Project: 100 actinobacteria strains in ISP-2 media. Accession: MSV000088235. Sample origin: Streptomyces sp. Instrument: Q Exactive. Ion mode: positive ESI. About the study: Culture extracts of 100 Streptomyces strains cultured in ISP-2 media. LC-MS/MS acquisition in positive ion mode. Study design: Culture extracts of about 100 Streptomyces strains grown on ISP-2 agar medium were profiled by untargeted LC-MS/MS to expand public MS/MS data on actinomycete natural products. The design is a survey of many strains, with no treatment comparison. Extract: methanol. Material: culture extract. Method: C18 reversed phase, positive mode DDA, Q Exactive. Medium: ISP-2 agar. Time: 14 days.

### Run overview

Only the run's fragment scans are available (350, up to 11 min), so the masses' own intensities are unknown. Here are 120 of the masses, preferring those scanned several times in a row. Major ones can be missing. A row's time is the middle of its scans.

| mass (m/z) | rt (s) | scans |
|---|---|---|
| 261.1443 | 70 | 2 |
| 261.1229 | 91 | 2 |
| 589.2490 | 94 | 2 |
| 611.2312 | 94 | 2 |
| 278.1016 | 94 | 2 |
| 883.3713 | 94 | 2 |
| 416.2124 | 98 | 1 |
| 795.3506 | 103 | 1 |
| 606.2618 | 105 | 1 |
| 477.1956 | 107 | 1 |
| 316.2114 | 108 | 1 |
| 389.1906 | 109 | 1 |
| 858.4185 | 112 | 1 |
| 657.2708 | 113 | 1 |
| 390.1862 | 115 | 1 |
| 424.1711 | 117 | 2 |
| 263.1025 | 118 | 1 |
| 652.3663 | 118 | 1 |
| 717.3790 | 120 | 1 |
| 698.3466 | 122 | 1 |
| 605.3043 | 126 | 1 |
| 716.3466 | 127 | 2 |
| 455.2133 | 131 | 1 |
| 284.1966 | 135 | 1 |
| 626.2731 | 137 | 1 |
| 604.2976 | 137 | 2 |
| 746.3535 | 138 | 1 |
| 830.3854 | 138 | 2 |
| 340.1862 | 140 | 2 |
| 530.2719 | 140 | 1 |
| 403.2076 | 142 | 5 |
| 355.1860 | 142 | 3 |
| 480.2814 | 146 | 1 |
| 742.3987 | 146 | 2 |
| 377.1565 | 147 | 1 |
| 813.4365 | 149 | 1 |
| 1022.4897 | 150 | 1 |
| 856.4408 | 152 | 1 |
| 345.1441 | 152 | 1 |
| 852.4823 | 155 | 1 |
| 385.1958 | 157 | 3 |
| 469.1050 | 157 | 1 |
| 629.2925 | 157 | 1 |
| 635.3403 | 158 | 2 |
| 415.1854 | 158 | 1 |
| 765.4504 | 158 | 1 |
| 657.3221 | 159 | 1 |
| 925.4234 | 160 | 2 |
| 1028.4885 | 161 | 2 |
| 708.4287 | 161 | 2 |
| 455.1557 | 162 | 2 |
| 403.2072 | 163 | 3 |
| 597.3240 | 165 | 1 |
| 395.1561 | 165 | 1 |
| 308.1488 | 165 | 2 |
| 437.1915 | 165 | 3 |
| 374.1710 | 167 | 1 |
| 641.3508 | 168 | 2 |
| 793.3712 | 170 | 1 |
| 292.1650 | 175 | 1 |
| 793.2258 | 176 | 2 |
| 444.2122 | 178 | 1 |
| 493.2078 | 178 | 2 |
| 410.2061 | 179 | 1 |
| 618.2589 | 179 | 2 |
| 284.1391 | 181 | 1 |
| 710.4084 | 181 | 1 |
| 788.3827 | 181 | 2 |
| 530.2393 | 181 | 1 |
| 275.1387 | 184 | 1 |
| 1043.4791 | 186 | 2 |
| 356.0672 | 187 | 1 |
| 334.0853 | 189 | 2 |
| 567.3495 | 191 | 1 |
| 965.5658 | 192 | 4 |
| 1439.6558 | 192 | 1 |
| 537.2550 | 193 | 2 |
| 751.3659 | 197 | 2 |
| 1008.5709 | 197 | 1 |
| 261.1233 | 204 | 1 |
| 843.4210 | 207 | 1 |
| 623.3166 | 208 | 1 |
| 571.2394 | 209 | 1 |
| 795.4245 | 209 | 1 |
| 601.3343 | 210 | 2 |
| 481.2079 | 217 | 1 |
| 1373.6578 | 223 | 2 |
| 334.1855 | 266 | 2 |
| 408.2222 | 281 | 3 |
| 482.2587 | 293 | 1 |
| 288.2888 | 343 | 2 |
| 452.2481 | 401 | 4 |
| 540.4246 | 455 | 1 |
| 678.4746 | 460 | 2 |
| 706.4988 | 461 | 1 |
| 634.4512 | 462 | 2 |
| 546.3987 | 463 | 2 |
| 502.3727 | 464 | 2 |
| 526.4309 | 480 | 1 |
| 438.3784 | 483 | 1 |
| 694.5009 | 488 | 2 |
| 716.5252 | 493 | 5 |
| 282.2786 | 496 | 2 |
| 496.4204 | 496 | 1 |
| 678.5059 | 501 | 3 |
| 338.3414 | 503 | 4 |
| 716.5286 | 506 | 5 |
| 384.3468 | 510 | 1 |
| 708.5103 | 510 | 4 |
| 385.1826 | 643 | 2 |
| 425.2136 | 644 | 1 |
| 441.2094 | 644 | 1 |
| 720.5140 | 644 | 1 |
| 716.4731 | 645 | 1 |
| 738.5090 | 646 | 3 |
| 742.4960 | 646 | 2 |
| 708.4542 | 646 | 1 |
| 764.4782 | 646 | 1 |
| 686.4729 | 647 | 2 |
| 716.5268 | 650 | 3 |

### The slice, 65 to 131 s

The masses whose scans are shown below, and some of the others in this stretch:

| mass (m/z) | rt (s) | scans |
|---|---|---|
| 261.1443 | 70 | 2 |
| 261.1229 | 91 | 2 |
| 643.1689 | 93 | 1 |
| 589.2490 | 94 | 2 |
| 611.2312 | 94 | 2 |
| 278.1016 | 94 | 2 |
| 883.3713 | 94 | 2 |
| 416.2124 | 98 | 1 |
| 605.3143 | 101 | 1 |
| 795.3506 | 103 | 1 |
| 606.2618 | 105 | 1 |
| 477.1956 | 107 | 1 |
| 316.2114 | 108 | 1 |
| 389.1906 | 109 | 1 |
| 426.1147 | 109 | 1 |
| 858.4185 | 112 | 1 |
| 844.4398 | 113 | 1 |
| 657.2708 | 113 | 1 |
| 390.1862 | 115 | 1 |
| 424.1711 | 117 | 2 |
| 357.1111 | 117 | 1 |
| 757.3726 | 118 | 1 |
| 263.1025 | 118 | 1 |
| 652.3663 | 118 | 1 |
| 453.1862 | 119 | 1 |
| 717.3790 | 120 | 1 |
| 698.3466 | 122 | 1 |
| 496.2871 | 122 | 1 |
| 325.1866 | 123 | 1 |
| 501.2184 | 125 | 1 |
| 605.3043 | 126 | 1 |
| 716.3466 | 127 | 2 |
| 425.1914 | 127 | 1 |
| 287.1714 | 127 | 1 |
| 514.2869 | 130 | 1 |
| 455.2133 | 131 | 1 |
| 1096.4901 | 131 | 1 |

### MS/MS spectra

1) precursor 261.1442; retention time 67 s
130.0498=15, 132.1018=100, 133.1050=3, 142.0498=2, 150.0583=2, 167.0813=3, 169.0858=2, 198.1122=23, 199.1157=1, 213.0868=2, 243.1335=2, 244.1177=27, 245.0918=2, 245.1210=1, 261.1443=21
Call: [M+H]+ of C11H20N2O5; a weak lead is gamma-Glutamylleucine, CC(C)CC(NC(=O)CCC(N)C(=O)O)C(=O)O or something close to it. Estimated probability 0.67. Class: Carboxylic acids and derivatives.
Fragment ions:
130.0498 C5H8NO3+ (C6H13NO2 lost)
132.1018 C6H14NO2+ (C5H7NO3 lost)
198.1122 C10H16NO3+ (CH5NO2 lost)
244.1177 C11H18NO5+ (NH3 lost)
261.1443 precursor

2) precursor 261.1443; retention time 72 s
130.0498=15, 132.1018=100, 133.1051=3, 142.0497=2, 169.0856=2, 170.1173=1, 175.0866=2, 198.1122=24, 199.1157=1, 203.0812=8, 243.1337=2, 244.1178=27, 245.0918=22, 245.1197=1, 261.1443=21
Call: [M+H]+ of C11H20N2O5; a weak lead is gamma-Glutamylleucine, CC(C)CC(NC(=O)CCC(N)C(=O)O)C(=O)O or something close to it. Estimated probability 0.66. Class: Carboxylic acids and derivatives.
Fragment ions:
130.0498 C5H8NO3+ (C6H13NO2 lost)
132.1018 C6H14NO2+ (C5H7NO3 lost)
198.1122 C10H16NO3+ (CH5NO2 lost)
244.1178 C11H18NO5+ (NH3 lost)
261.1443 precursor

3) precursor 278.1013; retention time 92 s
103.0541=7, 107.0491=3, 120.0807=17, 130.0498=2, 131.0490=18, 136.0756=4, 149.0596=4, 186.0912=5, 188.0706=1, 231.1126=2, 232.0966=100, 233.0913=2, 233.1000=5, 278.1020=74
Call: Ion C14H16NO5+, likely [M+H]+ of C14H15NO5; structure open. Estimated probability 0.84. Class: Carboxylic acids and derivatives.
Chance of each structure:
O=C(O)C1CCC(=O)N1C(Cc1ccccc1)C(=O)O as [M+H]+ (in silico), p=0.17
2-[[(1R)-1-carboxy-2-phenylethyl]amino]pentanedioic acid, O=C(O)CCC(NC(Cc1ccccc1)C(=O)O)C(=O)O as [M+H-H2O]+, p=0.07
O=C(O)C1CC(=O)N(C(Cc2ccccc2)C(=O)O)C1 as [M+H]+, p=0.05
CC(=CC(=O)O)C(=O)NC(Cc1ccccc1)C(=O)O as [M+H]+, p=0.04
other, p=0.67
Fragment ions:
103.0541 C8H7+ (C6H9NO5 lost)
120.0807 C8H10N+ (C6H6O5 lost)
131.0490 C9H7O+ (C5H9NO4 lost)
149.0596 C9H9O2+ (C5H7NO3 lost)
186.0912 C12H12NO+ (C2H4O4 lost)
232.0966 C13H14NO3+ (CH2O2 lost)
278.1020 precursor

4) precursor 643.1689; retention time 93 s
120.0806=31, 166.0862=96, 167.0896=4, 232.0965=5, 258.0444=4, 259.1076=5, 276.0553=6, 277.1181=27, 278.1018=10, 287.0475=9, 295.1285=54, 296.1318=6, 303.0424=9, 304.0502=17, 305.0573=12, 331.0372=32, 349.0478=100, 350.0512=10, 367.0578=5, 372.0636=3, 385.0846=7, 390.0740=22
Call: Small ions: 120.0806 C8H10N+.

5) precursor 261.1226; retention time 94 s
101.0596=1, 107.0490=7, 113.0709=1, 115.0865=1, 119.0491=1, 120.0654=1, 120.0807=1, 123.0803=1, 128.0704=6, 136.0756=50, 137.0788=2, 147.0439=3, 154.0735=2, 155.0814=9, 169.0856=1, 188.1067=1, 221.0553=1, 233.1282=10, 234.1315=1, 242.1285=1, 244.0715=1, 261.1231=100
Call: Level 3: C14H16N2O3 | [M+H]+ | cyclo(tyrosyl-prolyl) or isomer | O=C1C(Cc2ccc(O)cc2)N=C(O)C2CCCN12. (Organic acids and derivatives / Carboxylic acids and derivatives).
Fragment ions:
107.0490 C7H7O+ (C7H10N2O2 lost)
113.0709 C5H9N2O+ (C9H8O2 lost)
119.0491 C8H7O+ (C6H10N2O2 lost)
136.0756 C8H10NO+ (C6H7NO2 lost)
147.0439 C9H7O2+ (C5H10N2O lost)
155.0814 C7H11N2O2+ (C7H6O lost)
188.1067 C12H14NO+ (C2H3NO2 lost)
233.1282 C13H17N2O2+ (CO lost)
261.1231 precursor

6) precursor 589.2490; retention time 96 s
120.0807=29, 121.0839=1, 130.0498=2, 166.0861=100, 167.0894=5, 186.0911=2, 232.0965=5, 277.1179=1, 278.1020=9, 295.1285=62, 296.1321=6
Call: Ion formula C28H37N4O10+; adduct and structure open. Estimated probability 1.00. Class: Carboxylic acids and derivatives.
Fragment ions:
120.0807 C8H10N+
166.0861 C9H12NO2+
232.0965 C13H14NO3+
278.1020 C14H16NO5+
295.1285 C14H19N2O5+

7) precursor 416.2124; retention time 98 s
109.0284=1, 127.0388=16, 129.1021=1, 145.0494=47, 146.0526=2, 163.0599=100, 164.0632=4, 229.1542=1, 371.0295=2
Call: Ion C16H34NO11+, likely [M+NH4]+ of C16H30O11; structure open. Estimated probability 0.98.
Chance of each structure for C16H30O11 [M+NH4]+:
CCCCOC1OC(CO)C(OC2OC(CO)C(O)C(O)C2O)C(O)C1O, p=0.09
CC(C)(C)OC1OC(COC2OC(CO)C(O)C(O)C2O)C(O)C(O)C1O, p=0.04
other, p=0.87
Fragment ions:
127.0388 C6H7O3+
145.0494 C6H9O4+
163.0599 C6H11O5+

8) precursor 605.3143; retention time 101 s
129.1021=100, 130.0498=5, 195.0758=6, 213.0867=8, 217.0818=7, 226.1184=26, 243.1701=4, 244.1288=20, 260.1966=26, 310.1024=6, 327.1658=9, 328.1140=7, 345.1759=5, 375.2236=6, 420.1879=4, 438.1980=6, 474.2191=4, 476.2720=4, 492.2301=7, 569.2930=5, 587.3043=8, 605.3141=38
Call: Ion C25H45N6O11+, likely [M+H]+ of C25H44N6O11; structure open. Estimated probability 0.93.
Fragment ions:
129.1021 C6H13N2O+
130.0498 C5H8NO3+
195.0758 C9H11N2O3+
213.0867 C9H13N2O4+
217.0818 C8H13N2O5+
226.1184 C10H16N3O3+
243.1701 C12H23N2O3+
244.1288 C10H18N3O4+
260.1966 C12H26N3O3+
310.1024 C13H16N3O6+
328.1140 C13H18N3O7+
375.2236 C16H31N4O6+
420.1879 C18H30NO10+ (C7H15N5O lost)
438.1980 C18H32NO11+ (C7H13N5 lost)
476.2720 C20H38N5O8+ (C5H7NO3 lost)
492.2301 C19H34N5O10+ (C6H11NO lost)
569.2930 C25H41N6O9+ (2 H2O lost)
587.3043 C25H43N6O10+ (H2O lost)
605.3141 precursor

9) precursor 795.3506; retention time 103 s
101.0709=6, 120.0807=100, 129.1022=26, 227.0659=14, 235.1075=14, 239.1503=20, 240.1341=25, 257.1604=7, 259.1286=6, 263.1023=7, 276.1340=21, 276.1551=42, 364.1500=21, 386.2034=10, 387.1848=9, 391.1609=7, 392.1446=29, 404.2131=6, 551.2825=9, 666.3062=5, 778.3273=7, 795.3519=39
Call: Ion C34H51N8O14+, likely [M+H]+ of C34H50N8O14; structure open. Estimated probability 0.99.
Fragment ions:
101.0709 C4H9N2O+
120.0807 C8H10N+
129.1022 C6H13N2O+
227.0659 C9H11N2O5+
235.1075 C12H15N2O3+
239.1503 C11H19N4O2+
240.1341 C11H18N3O3+
257.1604 C11H21N4O3+
259.1286 C11H19N2O5+
263.1023 C13H15N2O4+
276.1340 C14H18N3O3+
276.1551 C11H22N3O5+
778.3273 C34H48N7O14+ (NH3 lost)
795.3519 precursor

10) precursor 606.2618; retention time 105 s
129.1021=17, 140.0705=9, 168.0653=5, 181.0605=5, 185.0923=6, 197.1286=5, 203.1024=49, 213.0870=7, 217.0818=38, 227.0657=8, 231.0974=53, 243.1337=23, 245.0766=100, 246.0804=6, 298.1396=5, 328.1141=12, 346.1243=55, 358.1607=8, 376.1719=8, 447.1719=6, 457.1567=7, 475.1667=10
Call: Ion C24H40N5O13+, likely [M+H]+ of C24H39N5O13; structure open. Estimated probability 0.97.
Chance of each structure for C24H39N5O13 [M+H]+:
CCC(C)C(NC(=O)C(CCC(=O)O)NC(=O)C(CC(=O)O)NC(=O)C(CCC(=O)O)NC(=O)C(N)C(C)O)C(=O)O (in silico), p=0.06
CC(C)CC(NC(=O)C(CCC(=O)O)NC(=O)C(CC(=O)O)NC(=O)C(CCC(=O)O)NC(=O)C(N)C(C)O)C(=O)O (in silico), p=0.04
other, p=0.90
Fragment ions:
129.1021 C6H13N2O+
140.0705 C7H10NO2+
168.0653 C8H10NO3+
181.0605 C8H9N2O3+
185.0923 C8H13N2O3+
197.1286 C10H17N2O2+
203.1024 C8H15N2O4+
213.0870 C9H13N2O4+
217.0818 C8H13N2O5+
227.0657 C9H11N2O5+
231.0974 C9H15N2O5+
243.1337 C11H19N2O4+
245.0766 C9H13N2O6+
298.1396 C13H20N3O5+
328.1141 C13H18N3O7+
346.1243 C13H20N3O8+
358.1607 C15H24N3O7+
376.1719 C15H26N3O8+
447.1719 C17H27N4O10+ (C7H13NO3 lost)
457.1567 C18H25N4O10+ (C6H15NO3 lost)
475.1667 C18H27N4O11+ (C6H13NO2 lost)

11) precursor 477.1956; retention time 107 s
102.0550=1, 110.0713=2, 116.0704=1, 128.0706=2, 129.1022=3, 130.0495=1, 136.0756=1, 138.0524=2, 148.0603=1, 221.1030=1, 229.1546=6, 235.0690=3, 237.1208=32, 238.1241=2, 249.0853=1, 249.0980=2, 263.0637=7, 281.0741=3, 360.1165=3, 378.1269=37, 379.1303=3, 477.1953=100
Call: Ion C20H30N4NaO8+, likely [M+Na]+ of C20H30N4O8; structure open. Estimated probability 0.99. Class: Polypeptides.
Chance of each structure for C20H30N4O8 [M+Na]+:
CC(C)C(NC(=O)C1CCCN1C(=O)C(CCC(=O)O)NC(=O)C1CCC(=O)N1)C(=O)O (in silico), p=0.17
other, p=0.83
Fragment ions:
110.0713 C5H8N3+
128.0706 C6H10NO2+
129.1022 C6H13N2O+
138.0524 C5H9NNaO2+
229.1546 C11H21N2O3+
235.0690 C9H12N2NaO4+
237.1208 C10H18N2NaO3+
360.1165 C15H19N3NaO6+ (C5H11NO2 lost)
378.1269 C15H21N3NaO7+ (C5H9NO lost)
477.1953 precursor

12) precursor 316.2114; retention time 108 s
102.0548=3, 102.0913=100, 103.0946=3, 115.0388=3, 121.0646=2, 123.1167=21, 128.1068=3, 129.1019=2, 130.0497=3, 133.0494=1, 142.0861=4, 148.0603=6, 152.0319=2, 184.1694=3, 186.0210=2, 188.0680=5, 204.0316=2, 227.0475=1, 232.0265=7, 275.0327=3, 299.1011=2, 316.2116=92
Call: Tentative composition C16H30NO5+. Estimated probability 0.84.
Chance of each structure for C16H29NO5 [M+H]+:
CC1(C)CC(OC(=O)CCCC(=O)O)CC(C)(C)N1CCO (in silico), p=0.12
other, p=0.88
Fragment ions:
102.0913 C5H12NO+
123.1167 C9H15+ (C7H15NO5 lost)
142.0861 C7H12NO2+ (C9H18O3 lost)
148.0603 C5H10NO4+ (C11H20O lost)
316.2116 precursor

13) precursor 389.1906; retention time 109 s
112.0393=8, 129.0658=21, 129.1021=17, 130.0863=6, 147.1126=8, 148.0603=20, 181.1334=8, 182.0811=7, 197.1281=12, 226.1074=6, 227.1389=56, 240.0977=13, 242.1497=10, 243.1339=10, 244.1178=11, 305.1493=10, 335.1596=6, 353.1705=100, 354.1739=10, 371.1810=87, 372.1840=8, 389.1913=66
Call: Tentative composition C17H29N2O8+. Estimated probability 0.65.
Fragment ions:
112.0393 C5H6NO2+
129.0658 C5H9N2O2+
129.1021 C6H13N2O+
130.0863 C6H12NO2+
147.1126 C6H15N2O2+
148.0603 C5H10NO4+
181.1334 C10H17N2O+
182.0811 C9H12NO3+
197.1281 C10H17N2O2+ (C7H12O6 lost)
226.1074 C11H16NO4+ (C6H13NO4 lost)
227.1389 C11H19N2O3+ (C6H10O5 lost)
243.1339 C11H19N2O4+ (C6H10O4 lost)
244.1178 C11H18NO5+ (C6H11NO3 lost)
305.1493 C16H21N2O4+
335.1596 C17H23N2O5+ (3 H2O lost)
353.1705 C17H25N2O6+ (2 H2O lost)
371.1810 C17H27N2O7+ (H2O lost)
389.1913 precursor

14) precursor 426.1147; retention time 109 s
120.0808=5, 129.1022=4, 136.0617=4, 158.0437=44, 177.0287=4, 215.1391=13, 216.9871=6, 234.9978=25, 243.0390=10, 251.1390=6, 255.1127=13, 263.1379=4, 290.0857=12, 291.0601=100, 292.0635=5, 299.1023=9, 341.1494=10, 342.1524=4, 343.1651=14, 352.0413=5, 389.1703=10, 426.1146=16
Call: Ion C14H22N5NaO7P+, likely [M+Na]+ of C14H22N5O7P; structure open. Estimated probability 0.97. Class: Purine nucleotides.
Fragment ions:
120.0808 C8H10N+
129.1022 C6H13N2O+
136.0617 C5H6N5+
158.0437 C5H5N5Na+
216.9871 C5H7NaO6P+
255.1127 C11H21NaO3P+ (C3HN5O4 lost)
352.0413 C10H12N5NaO6P+ (C4H10O lost)
426.1146 precursor

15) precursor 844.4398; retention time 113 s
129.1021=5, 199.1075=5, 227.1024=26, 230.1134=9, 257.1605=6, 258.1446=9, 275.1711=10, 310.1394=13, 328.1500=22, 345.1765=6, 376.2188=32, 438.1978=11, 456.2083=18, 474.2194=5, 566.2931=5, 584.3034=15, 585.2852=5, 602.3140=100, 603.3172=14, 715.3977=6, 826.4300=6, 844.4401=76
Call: Tentative composition C36H62N9O14+. Estimated probability 0.68.
Fragment ions:
129.1021 C6H13N2O+
199.1075 C9H15N2O3+
227.1024 C10H15N2O4+
230.1134 C9H16N3O4+
257.1605 C11H21N4O3+
258.1446 C11H20N3O4+
275.1711 C11H23N4O4+
715.3977 C31H55N8O11+ (C5H7NO3 lost)
826.4300 C36H60N9O13+ (H2O lost)
844.4401 precursor

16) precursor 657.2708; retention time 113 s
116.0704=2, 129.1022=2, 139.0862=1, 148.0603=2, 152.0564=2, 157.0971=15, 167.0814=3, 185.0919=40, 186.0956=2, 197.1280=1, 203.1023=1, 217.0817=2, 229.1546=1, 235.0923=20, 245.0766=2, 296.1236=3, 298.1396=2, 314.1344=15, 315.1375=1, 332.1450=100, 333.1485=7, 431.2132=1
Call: Ion formula C27H41N6O13+; adduct and structure open. Estimated probability 0.96. Class: Peptidomimetics.
Fragment ions:
157.0971 C7H13N2O2+
185.0919 C8H13N2O3+
235.0923 C8H15N2O6+
314.1344 C13H20N3O6+

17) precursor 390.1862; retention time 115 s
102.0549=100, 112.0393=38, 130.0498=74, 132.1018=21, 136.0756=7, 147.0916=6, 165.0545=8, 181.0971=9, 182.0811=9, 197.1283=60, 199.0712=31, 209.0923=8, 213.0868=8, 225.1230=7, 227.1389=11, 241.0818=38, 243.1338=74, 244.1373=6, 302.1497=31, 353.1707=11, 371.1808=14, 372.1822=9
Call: Ion C16H28N3O8+, likely [M+H]+ of C16H27N3O8; structure open. Estimated probability 0.97.
Fragment ions:
102.0549 C4H8NO2+
112.0393 C5H6NO2+
130.0498 C5H8NO3+
132.1018 C6H14NO2+
136.0756 C8H10NO+
147.0916 C9H11N2+
165.0545 C9H9O3+
181.0971 C9H13N2O2+
182.0811 C9H12NO3+
197.1283 C10H17N2O2+ (C6H11NO6 lost)
199.0712 C8H11N2O4+ (C8H17NO4 lost)
209.0923 C10H13N2O3+ (C6H15NO5 lost)
213.0868 C9H13N2O4+ (C7H15NO4 lost)
225.1230 C11H17N2O3+ (C5H11NO5 lost)
227.1389 C11H19N2O3+ (C5H9NO5 lost)
241.0818 C10H13N2O5+ (C6H15NO3 lost)
243.1338 C11H19N2O4+ (C5H9NO4 lost)

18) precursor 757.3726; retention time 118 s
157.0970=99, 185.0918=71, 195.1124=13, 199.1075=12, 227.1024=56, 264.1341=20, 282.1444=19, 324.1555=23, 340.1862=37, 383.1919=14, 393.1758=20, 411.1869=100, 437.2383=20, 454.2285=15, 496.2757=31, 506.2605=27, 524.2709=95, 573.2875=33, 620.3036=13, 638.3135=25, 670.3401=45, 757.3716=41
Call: Ion C32H53N8O13+, likely [M+H]+ of C32H52N8O13; structure open. Estimated probability 0.97. Class: Polypeptides.
Fragment ions:
157.0970 C7H13N2O2+
185.0918 C8H13N2O3+
195.1124 C10H15N2O2+
199.1075 C9H15N2O3+
227.1024 C10H15N2O4+
264.1341 C13H18N3O3+
282.1444 C13H20N3O4+
638.3135 C28H44N7O10+ (C4H9NO3 lost)
670.3401 C29H48N7O11+ (C3H5NO2 lost)
757.3716 precursor

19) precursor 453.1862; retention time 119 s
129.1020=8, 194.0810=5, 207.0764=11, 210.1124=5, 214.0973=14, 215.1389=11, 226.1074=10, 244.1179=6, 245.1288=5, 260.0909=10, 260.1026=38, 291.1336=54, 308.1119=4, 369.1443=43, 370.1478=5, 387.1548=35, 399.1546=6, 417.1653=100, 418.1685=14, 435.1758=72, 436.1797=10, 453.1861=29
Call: Mass differences fit H2O to 435.1758, 2 H2O to 417.1653, C6H10O5 to 291.1336.

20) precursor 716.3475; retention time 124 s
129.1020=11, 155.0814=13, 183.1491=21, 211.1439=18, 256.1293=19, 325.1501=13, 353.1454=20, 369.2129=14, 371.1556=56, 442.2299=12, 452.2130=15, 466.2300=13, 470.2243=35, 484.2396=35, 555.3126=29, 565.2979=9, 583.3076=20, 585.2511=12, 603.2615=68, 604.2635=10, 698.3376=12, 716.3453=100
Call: Tentative composition C30H50N7O13+. Estimated probability 0.51.
Fragment ions:
129.1020 C6H13N2O+
155.0814 C7H11N2O2+
183.1491 C10H19N2O+
211.1439 C11H19N2O2+
603.2615 C24H39N6O12+ (C6H11NO lost)
698.3376 C30H48N7O12+ (H2O lost)
716.3453 precursor

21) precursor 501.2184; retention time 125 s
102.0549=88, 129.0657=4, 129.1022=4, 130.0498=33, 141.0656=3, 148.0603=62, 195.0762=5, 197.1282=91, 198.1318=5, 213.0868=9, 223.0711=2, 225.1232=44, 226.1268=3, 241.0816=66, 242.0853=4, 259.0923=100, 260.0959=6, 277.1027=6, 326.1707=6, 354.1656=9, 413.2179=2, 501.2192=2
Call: Ion C21H33N4O10+, likely [M+H]+ of C21H32N4O10; structure open. Estimated probability 0.89. Class: Polypeptides.
Chance of each structure for C21H32N4O10 [M+H]+:
CC(C)CC(NC(=O)C1CCC(=O)N1)C(=O)NC(CCC(=O)O)C(=O)NC(CCC(=O)O)C(=O)O (in silico), p=0.08
CCC(C)C(NC(=O)C1CCC(=O)N1)C(=O)NC(CCC(=O)O)C(=O)NC(CCC(=O)O)C(=O)O (in silico), p=0.07
other, p=0.85
Fragment ions:
102.0549 C4H8NO2+
129.0657 C5H9N2O2+
130.0498 C5H8NO3+
148.0603 C5H10NO4+
195.0762 C9H11N2O3+
197.1282 C10H17N2O2+
213.0868 C9H13N2O4+
225.1232 C11H17N2O3+
241.0816 C10H13N2O5+
259.0923 C10H15N2O6+
277.1027 C10H17N2O7+
326.1707 C15H24N3O5+ (C6H9NO5 lost)
354.1656 C16H24N3O6+ (C5H9NO4 lost)
501.2192 precursor

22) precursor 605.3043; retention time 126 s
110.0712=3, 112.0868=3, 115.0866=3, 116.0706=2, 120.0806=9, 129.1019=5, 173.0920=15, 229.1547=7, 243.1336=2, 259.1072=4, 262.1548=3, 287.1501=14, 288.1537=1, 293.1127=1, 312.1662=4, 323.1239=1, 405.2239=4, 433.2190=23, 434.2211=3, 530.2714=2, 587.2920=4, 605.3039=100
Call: Ion C27H41N8O8+, likely [M+H]+ of C27H40N8O8; structure open. Estimated probability 0.81.
Fragment ions:
110.0712 C5H8N3+
112.0868 C5H10N3+
115.0866 C5H11N2O+
116.0706 C5H10NO2+
120.0806 C8H10N+
129.1019 C6H13N2O+
173.0920 C7H13N2O3+
229.1547 C11H21N2O3+
243.1336 C11H19N2O4+
259.1072 C14H15N2O3+
262.1548 C14H20N3O2+
293.1127 C14H17N2O5+
433.2190 C20H29N6O5+ (C7H12N2O3 lost)
530.2714 C25H36N7O6+ (C2H5NO2 lost)
587.2920 C27H39N8O7+ (H2O lost)
605.3039 precursor

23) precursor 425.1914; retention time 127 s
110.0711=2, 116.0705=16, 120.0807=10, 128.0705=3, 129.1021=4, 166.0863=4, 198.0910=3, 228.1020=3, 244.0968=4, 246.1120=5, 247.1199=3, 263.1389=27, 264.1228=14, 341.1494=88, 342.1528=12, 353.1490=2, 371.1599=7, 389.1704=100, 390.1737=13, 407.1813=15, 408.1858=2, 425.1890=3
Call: Ion C20H29N2O8+, likely [M+H]+ of C20H28N2O8; structure open. Estimated probability 0.98. Class: Carboxylic acids and derivatives.
Chance of each structure for C20H28N2O8 [M+H]+:
O=C(CNC(Cc1ccccc1)C(=O)N1CCCC1C(=O)O)C(O)C(O)C(O)CO (in silico), p=0.16
O=C(O)C1CCCN1C(=O)C(Cc1ccccc1)NCC1(O)OC(CO)C(O)C1O (in silico), p=0.03
other, p=0.81
Fragment ions:
116.0705 C5H10NO2+
120.0807 C8H10N+
246.1120 C14H16NO3+ (C6H13NO5 lost)
263.1389 C14H19N2O3+ (C6H10O5 lost)
264.1228 C14H18NO4+ (C6H11NO4 lost)
341.1494 C19H21N2O4+
371.1599 C20H23N2O5+ (3 H2O lost)
389.1704 C20H25N2O6+ (2 H2O lost)
407.1813 C20H27N2O7+ (H2O lost)
425.1890 precursor

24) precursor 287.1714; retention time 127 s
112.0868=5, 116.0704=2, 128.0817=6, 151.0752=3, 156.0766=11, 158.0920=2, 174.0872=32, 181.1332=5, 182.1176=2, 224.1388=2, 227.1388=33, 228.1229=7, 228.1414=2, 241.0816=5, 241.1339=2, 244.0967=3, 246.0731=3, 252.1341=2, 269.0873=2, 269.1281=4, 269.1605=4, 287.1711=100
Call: Ion C12H23N4O4+, likely [M+H]+ of C12H22N4O4; structure open. Estimated probability 0.94. Class: Carboxylic acids and derivatives.
Fragment ions:
112.0868 C5H10N3+ (C7H13NO4 lost)
116.0704 C5H10NO2+ (C7H13N3O2 lost)
128.0817 C5H10N3O+ (C7H13NO3 lost)
151.0752 C9H11O2+ (C3H12N4O2 lost)
156.0766 C6H10N3O2+ (C6H13NO2 lost)
158.0920 C6H12N3O2+ (C6H11NO2 lost)
174.0872 C6H12N3O3+ (C6H11NO lost)
181.1332 C10H17N2O+ (C2H6N2O3 lost)
182.1176 C10H16NO2+ (C2H7N3O2 lost)
224.1388 C11H18N3O2+ (CH5NO2 lost)
227.1388 C11H19N2O3+ (CH4N2O lost)
228.1229 C11H18NO4+ (CH5N3 lost)
252.1341 C12H18N3O3+ (H2O + NH3 lost)
269.1605 C12H21N4O3+ (H2O lost)
287.1711 precursor

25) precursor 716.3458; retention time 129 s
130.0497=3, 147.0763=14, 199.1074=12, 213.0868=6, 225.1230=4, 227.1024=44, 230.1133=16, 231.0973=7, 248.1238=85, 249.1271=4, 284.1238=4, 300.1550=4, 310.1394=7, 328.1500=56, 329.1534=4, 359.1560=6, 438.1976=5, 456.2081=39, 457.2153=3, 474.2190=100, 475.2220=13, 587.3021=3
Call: Tentative composition C30H50N7O13+. Estimated probability 0.68.
Fragment ions:
147.0763 C5H11N2O3+
199.1074 C9H15N2O3+
213.0868 C9H13N2O4+
225.1230 C11H17N2O3+
227.1024 C10H15N2O4+
230.1133 C9H16N3O4+
231.0973 C9H15N2O5+
248.1238 C9H18N3O5+
300.1550 C13H22N3O5+

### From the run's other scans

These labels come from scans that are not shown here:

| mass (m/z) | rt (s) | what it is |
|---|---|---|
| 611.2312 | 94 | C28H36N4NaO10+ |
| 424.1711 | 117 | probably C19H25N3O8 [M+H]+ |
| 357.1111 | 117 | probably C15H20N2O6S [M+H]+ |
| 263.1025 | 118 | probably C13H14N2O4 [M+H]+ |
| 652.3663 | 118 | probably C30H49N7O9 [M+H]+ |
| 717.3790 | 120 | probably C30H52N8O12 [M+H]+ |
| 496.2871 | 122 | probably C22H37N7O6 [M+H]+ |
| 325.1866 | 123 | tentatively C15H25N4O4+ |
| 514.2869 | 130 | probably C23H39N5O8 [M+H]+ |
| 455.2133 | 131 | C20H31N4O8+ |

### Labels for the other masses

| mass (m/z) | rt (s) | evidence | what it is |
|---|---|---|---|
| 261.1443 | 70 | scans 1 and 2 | tentatively gamma-Glutamylleucine or an isomer, C11H20N2O5 [M+H]+ |
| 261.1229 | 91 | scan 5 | tentatively cyclo(tyrosyl-prolyl) or an isomer, C14H16N2O3 [M+H]+ |
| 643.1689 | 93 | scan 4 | unassigned |
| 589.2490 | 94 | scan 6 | C28H37N4O10+ |
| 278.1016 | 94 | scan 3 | probably C14H15NO5 [M+H]+ |
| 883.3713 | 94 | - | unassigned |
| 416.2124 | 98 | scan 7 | probably C16H30O11 [M+NH4]+ |
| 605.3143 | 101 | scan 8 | probably C25H44N6O11 [M+H]+ |
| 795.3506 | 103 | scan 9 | probably C34H50N8O14 [M+H]+ |
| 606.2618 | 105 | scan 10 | probably C24H39N5O13 [M+H]+ |
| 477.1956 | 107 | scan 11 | probably C20H30N4O8 [M+Na]+ |
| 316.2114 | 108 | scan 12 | tentatively C16H30NO5+ |
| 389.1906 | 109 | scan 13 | tentatively C17H29N2O8+ |
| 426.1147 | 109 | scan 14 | probably C14H22N5O7P [M+Na]+ |
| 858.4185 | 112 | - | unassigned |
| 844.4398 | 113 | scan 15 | tentatively C36H62N9O14+ |
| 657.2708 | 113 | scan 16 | C27H41N6O13+ |
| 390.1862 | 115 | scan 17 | probably C16H27N3O8 [M+H]+ |
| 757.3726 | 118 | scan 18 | probably C32H52N8O13 [M+H]+ |
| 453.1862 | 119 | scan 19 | unassigned |
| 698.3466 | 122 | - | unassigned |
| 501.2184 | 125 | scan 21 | probably C21H32N4O10 [M+H]+ |
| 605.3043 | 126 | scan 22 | probably C27H40N8O8 [M+H]+ |
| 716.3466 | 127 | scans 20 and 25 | tentatively C30H50N7O13+ |
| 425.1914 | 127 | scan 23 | probably C20H28N2O8 [M+H]+ |
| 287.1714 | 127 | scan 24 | probably C12H22N4O4 [M+H]+ |
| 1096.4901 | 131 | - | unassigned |